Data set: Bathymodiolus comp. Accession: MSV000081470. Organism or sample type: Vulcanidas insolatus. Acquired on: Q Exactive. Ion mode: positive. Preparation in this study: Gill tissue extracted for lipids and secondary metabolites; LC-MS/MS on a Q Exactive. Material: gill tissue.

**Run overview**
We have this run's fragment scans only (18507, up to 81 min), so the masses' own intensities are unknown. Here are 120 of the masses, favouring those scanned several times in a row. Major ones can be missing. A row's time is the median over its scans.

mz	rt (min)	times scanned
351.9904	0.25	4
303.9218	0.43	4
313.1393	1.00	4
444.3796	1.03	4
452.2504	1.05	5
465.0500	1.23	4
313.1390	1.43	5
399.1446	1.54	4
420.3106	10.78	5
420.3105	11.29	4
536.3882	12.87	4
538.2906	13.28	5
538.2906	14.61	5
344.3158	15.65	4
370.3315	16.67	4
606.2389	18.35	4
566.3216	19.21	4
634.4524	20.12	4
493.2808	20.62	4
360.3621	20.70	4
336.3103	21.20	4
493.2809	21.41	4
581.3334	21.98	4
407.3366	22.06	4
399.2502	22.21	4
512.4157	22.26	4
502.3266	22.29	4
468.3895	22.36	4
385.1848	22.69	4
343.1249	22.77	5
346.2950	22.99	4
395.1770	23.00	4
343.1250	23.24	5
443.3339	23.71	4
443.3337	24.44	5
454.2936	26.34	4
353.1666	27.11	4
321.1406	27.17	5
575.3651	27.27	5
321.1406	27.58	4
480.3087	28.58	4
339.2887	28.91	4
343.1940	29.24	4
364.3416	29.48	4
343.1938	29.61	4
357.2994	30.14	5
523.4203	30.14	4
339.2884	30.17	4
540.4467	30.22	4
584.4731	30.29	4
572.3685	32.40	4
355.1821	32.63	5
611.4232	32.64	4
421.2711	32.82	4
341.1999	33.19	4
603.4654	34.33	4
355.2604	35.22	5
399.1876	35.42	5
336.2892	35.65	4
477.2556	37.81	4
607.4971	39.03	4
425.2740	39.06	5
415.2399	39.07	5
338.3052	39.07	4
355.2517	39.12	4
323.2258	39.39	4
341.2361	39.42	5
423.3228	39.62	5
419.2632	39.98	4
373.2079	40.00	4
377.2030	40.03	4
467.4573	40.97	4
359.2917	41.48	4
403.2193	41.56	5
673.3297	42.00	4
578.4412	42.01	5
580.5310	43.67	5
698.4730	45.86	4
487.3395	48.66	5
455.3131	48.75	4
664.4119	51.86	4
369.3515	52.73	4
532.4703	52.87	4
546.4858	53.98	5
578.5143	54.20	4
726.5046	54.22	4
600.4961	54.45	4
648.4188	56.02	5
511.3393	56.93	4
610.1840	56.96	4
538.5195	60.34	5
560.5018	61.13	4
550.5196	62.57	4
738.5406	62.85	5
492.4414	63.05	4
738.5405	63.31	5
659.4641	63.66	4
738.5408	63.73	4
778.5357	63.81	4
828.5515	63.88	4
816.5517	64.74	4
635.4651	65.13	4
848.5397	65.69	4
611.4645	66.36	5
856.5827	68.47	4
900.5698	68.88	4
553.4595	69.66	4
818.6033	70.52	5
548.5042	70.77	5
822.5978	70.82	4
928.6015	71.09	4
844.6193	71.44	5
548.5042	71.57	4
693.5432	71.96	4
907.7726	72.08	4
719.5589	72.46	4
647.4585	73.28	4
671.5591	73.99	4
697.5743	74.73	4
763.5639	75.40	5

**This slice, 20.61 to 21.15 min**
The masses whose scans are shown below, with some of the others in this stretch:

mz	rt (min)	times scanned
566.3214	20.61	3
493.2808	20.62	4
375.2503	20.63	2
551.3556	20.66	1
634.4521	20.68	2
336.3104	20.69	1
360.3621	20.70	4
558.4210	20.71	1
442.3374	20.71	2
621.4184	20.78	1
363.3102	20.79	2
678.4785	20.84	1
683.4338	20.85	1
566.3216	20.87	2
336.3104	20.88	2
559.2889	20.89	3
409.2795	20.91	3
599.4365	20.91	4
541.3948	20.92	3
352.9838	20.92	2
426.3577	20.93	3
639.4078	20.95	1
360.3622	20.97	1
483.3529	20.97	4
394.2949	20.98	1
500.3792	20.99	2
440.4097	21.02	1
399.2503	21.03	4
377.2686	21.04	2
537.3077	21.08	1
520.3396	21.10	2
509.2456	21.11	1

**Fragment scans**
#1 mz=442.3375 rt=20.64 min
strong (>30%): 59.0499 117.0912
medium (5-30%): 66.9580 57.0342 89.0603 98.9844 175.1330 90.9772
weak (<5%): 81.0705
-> PPG (7), CC(O)COC(C)COC(C)COC(C)COC(C)COC(C)COC(C)CO or a close isomer (C21H44O8, [M+NH4]+).
Structure candidates for C21H44O8 [M+NH4]+, most likely first: PPG (7), CC(O)COC(C)COC(C)COC(C)COC(C)COC(C)COC(C)CO 34%; CC(O)COCC(C)OCC(C)OCC(C)OCC(C)OCC(C)OCC(C)O 6%; other 60%
Peak formulas, by exact mass: 175.1330 C9H19O3+; 117.0912 C6H13O2+; 89.0603 C4H9O2+; 59.0499 C3H7O+; 57.0342 C3H5O+

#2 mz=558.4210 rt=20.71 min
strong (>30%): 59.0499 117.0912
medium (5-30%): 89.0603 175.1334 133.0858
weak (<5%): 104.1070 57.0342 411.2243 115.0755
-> PPG (9), CC(O)COC(C)COC(C)COC(C)COC(C)COC(C)COC(C)COC(C)COC(C)CO or a close isomer (C27H56O10, [M+NH4]+). Class: Organooxygen compounds.
Structure candidates for C27H56O10 [M+NH4]+, most likely first: PPG (9), CC(O)COC(C)COC(C)COC(C)COC(C)COC(C)COC(C)COC(C)COC(C)CO 48%; other 52%
Peak formulas, by exact mass: 175.1334 C9H19O3+; 133.0858 C6H13O3+; 117.0912 C6H13O2+; 89.0603 C4H9O2+; 59.0499 C3H7O+

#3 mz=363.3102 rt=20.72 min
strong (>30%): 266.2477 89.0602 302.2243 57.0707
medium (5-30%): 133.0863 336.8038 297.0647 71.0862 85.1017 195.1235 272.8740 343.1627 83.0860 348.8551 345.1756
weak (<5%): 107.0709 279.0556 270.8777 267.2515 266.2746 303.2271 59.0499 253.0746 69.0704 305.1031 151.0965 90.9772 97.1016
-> Ion formula C20H43O5+; adduct and structure open.

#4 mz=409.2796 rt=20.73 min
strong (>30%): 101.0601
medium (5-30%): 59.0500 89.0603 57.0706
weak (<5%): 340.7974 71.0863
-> Ion C20H41O8+, likely [M+H]+ of C20H40O8; structure open. Class: Carboxylic acids and derivatives.
Peak formulas, by exact mass: 101.0601 C5H9O2+; 89.0603 C4H9O2+; 59.0500 C3H7O+; 57.0706 C4H9+

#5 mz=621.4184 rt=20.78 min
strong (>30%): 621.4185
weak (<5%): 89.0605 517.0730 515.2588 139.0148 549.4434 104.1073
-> Ion formula C30H62NaO11+; adduct and structure open. This ion alone may not settle the call.

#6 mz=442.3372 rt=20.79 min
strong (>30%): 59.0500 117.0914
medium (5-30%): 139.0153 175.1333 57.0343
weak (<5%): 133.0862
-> PPG (7), CC(O)COC(C)COC(C)COC(C)COC(C)COC(C)COC(C)CO or a close isomer (C21H44O8, [M+NH4]+). Class: Organooxygen compounds.
Structure candidates for C21H44O8 [M+NH4]+, most likely first: PPG (7), CC(O)COC(C)COC(C)COC(C)COC(C)COC(C)COC(C)CO 34%; CC(O)COCC(C)OCC(C)OCC(C)OCC(C)OCC(C)OCC(C)O 6%; other 60%
Peak formulas, by exact mass: 175.1333 C9H19O3+; 117.0914 C6H13O2+; 59.0500 C3H7O+; 57.0343 C3H5O+

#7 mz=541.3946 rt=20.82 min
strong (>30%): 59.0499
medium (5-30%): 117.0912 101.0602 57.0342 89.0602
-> PPG (9), CC(O)COC(C)COC(C)COC(C)COC(C)COC(C)COC(C)COC(C)COC(C)CO or a close isomer (C27H56O10, [M+H]+). Class: Organooxygen compounds.
Structure candidates for C27H56O10 [M+H]+, most likely first: PPG (9), CC(O)COC(C)COC(C)COC(C)COC(C)COC(C)COC(C)COC(C)COC(C)CO 46%; other 54%
Peak formulas, by exact mass: 117.0912 C6H13O2+; 101.0602 C5H9O2+; 89.0602 C4H9O2+; 59.0499 C3H7O+; 57.0342 C3H5O+

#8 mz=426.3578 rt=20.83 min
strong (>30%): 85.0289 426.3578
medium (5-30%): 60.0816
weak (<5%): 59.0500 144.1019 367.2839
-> Ion formula C25H48NO4+; adduct and structure open. Class: Fatty Acyls.
Peak formulas, by exact mass: 426.3578 C25H48NO4+ (precursor); 85.0289 C4H5O2+; 60.0816 C3H10N+

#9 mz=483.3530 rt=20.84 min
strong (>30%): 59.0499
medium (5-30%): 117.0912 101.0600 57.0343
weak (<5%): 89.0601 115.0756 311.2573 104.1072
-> PPG (8), C24H50O9, [M+H]+, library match (level 2). SMILES O(CC(C)O)C(C)COC(C)COC(C)COC(C)COC(C)COC(C)COC(C)CO. Belongs to Organic oxygen compounds / Organooxygen compounds.
Peak formulas, by exact mass: 117.0912 C6H13O2+; 115.0756 C6H11O2+; 59.0499 C3H7O+; 57.0343 C3H5O+

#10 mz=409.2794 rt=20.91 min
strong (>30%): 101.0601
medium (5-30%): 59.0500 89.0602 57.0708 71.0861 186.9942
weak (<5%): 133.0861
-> Ion C20H41O8+, likely [M+H]+ of C20H40O8; structure open. Class: Carboxylic acids and derivatives.
Peak formulas, by exact mass: 133.0861 C6H13O3+; 101.0601 C5H9O2+; 89.0602 C4H9O2+; 71.0861 C5H11+; 59.0500 C3H7O+; 57.0708 C4H9+

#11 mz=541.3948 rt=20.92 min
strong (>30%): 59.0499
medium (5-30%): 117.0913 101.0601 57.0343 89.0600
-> PPG (9), CC(O)COC(C)COC(C)COC(C)COC(C)COC(C)COC(C)COC(C)COC(C)CO or a close isomer (C27H56O10, [M+H]+).
Structure candidates for C27H56O10 [M+H]+, most likely first: PPG (9), CC(O)COC(C)COC(C)COC(C)COC(C)COC(C)COC(C)COC(C)COC(C)CO 46%; other 54%
Peak formulas, by exact mass: 117.0913 C6H13O2+; 101.0601 C5H9O2+; 89.0600 C4H9O2+; 59.0499 C3H7O+; 57.0343 C3H5O+

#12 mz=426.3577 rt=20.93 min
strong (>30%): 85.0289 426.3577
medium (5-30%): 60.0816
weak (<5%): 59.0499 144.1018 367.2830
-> Ion formula C25H48NO4+; adduct and structure open. Class: Fatty Acyls.
Peak formulas, by exact mass: 426.3577 C25H48NO4+ (precursor); 85.0289 C4H5O2+; 60.0816 C3H10N+

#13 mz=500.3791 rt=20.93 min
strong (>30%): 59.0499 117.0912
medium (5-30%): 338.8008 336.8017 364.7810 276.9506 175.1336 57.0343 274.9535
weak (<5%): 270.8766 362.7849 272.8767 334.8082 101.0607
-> PPG (8), CC(O)COC(C)COC(C)COC(C)COC(C)COC(C)COC(C)COC(C)CO or a close isomer (C24H50O9, [M+NH4]+). Class: Organooxygen compounds.
Structure candidates for C24H50O9 [M+NH4]+, most likely first: PPG (8), CC(O)COC(C)COC(C)COC(C)COC(C)COC(C)COC(C)COC(C)CO 40%; CC(O)COC(C)COC(C)COC(C)COCC(C)OCC(C)OCC(C)OCC(C)O 10%; other 50%
Peak formulas, by exact mass: 175.1336 C9H19O3+; 117.0912 C6H13O2+; 59.0499 C3H7O+; 57.0343 C3H5O+

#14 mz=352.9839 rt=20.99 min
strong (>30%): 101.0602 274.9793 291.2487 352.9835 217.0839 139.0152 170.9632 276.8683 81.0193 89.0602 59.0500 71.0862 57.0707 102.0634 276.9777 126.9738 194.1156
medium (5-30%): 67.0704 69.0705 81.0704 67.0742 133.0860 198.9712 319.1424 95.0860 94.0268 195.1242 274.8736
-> Small ions: 133.0860 C6H13O3+, 101.0602 C5H9O2+, 95.0860 C7H11+, 89.0602 C4H9O2+, 81.0704 C6H9+, 71.0862 C5H11+, 69.0705 C5H9+. Often a marker: 133.0860 (polyethylene glycol unit), 89.0602 (polyethylene glycol unit); isomers are possible. No formula scored well. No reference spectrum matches.

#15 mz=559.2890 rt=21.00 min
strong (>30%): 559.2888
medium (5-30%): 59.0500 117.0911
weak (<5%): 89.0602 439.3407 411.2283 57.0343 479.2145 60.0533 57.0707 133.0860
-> Small ions: 117.0911 C6H13O2+, 89.0602 C4H9O2+. No formula scored well. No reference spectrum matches.

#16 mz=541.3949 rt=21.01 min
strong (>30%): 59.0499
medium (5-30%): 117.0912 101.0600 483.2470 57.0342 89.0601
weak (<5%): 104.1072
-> PPG (9), CC(O)COC(C)COC(C)COC(C)COC(C)COC(C)COC(C)COC(C)COC(C)CO or a close isomer (C27H56O10, [M+H]+). Class: Organooxygen compounds.
Structure candidates for C27H56O10 [M+H]+, most likely first: PPG (9), CC(O)COC(C)COC(C)COC(C)COC(C)COC(C)COC(C)COC(C)COC(C)CO 46%; other 54%
Peak formulas, by exact mass: 117.0912 C6H13O2+; 101.0600 C5H9O2+; 89.0601 C4H9O2+; 59.0499 C3H7O+; 57.0342 C3H5O+

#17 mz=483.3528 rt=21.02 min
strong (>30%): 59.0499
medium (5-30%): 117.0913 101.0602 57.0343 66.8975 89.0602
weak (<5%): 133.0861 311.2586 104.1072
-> [M+H]+ of C24H50O9; best candidate, uncertain: PPG (8), CC(O)COC(C)COC(C)COC(C)COC(C)COC(C)COC(C)COC(C)CO. Class: Organooxygen compounds.
Structure candidates for C24H50O9 [M+H]+, most likely first: PPG (8), CC(O)COC(C)COC(C)COC(C)COC(C)COC(C)COC(C)COC(C)CO 57%; other 43%
Peak formulas, by exact mass: 133.0861 C6H13O3+; 117.0913 C6H13O2+; 101.0602 C5H9O2+; 89.0602 C4H9O2+; 59.0499 C3H7O+; 57.0343 C3H5O+

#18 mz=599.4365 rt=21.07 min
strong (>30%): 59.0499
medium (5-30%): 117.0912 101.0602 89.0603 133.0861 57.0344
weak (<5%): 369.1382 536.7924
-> [M+H]+ of C30H62O11; a weak lead is CC(O)COC(C)COC(C)COC(C)COC(C)COCC(C)OCC(C)OCC(C)OCC(C)OCC(C)O or something close to it. Class: Organooxygen compounds.
Peak formulas, by exact mass: 133.0861 C6H13O3+; 117.0912 C6H13O2+; 101.0602 C5H9O2+; 89.0603 C4H9O2+; 59.0499 C3H7O+; 57.0344 C3H5O+

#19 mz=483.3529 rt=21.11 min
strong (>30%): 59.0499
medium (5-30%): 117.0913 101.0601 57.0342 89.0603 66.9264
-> [M+H]+ of C24H50O9; best candidate, uncertain: PPG (8), CC(O)COC(C)COC(C)COC(C)COC(C)COC(C)COC(C)COC(C)CO. Class: Organooxygen compounds.
Structure candidates for C24H50O9 [M+H]+, most likely first: PPG (8), CC(O)COC(C)COC(C)COC(C)COC(C)COC(C)COC(C)COC(C)CO 57%; other 43%
Peak formulas, by exact mass: 117.0913 C6H13O2+; 101.0601 C5H9O2+; 89.0603 C4H9O2+; 59.0499 C3H7O+; 57.0342 C3H5O+

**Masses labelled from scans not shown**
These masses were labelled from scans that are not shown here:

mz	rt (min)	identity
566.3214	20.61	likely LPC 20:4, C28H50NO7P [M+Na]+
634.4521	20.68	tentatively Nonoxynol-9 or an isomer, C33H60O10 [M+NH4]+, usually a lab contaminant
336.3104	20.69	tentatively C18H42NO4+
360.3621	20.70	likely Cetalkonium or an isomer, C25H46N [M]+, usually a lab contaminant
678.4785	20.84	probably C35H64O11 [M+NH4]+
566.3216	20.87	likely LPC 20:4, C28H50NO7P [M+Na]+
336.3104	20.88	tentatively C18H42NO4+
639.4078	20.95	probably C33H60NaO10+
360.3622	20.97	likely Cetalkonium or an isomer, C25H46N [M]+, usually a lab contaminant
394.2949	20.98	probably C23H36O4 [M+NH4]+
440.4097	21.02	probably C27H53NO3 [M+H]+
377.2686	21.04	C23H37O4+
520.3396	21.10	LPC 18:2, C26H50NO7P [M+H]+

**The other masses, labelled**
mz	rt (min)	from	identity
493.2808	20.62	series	likely a PEG-type polymer or detergent, in a series with steps of C2H4O
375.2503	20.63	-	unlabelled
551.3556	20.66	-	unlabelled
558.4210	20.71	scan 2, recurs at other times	PPG (9) or an isomer, C27H56O10 [M+NH4]+, usually a lab contaminant (perhaps background, or a peak's tail)
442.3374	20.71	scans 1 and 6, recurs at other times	PPG (7) or an isomer, C21H44O8 [M+NH4]+, usually a lab contaminant (perhaps background, or a peak's tail)
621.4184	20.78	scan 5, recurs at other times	probably C30H62NaO11+ (perhaps background, or a peak's tail)
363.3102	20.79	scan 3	probably C20H43O5+
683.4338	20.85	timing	probably [M+Na]+ of the molecule that gives 678.4785 (C35H64O11)
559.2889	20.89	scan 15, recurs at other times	unlabelled (perhaps background, or a peak's tail)
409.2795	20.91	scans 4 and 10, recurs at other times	probably C20H40O8 [M+H]+ (perhaps background, or a peak's tail)
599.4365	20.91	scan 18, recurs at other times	tentatively CC(O)COC(C)COC(C)COC(C)COC(C)COCC(C)OCC(C)OCC(C)OCC(C)OCC(C)O or an isomer, C30H62O11 [M+H]+, usually a lab contaminant (perhaps background, or a peak's tail)
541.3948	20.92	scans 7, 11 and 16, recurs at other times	PPG (9) or an isomer, C27H56O10 [M+H]+, usually a lab contaminant (perhaps background, or a peak's tail)
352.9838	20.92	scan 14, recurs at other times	unlabelled (perhaps background, or a peak's tail)
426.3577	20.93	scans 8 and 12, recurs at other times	C25H48NO4+ (perhaps background, or a peak's tail)
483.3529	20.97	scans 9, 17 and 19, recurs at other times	putatively PPG (8), C24H50O9 [M+H]+, usually a lab contaminant (perhaps background, or a peak's tail)
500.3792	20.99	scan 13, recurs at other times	PPG (8) or an isomer, C24H50O9 [M+NH4]+, usually a lab contaminant (perhaps background, or a peak's tail)
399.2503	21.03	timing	probably [M+Na]+ of the molecule that gives 394.2949 (C23H36O4)
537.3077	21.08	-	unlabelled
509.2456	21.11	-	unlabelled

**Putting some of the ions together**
- At 20.84 min, 2 masses probably come from one molecule, C35H64O11: 678.4785 [M+NH4]+ and 683.4338 [M+Na]+.
- At 20.98 min, 2 masses probably come from one molecule, C23H36O4: 394.2949 [M+NH4]+ and 399.2503 [M+Na]+.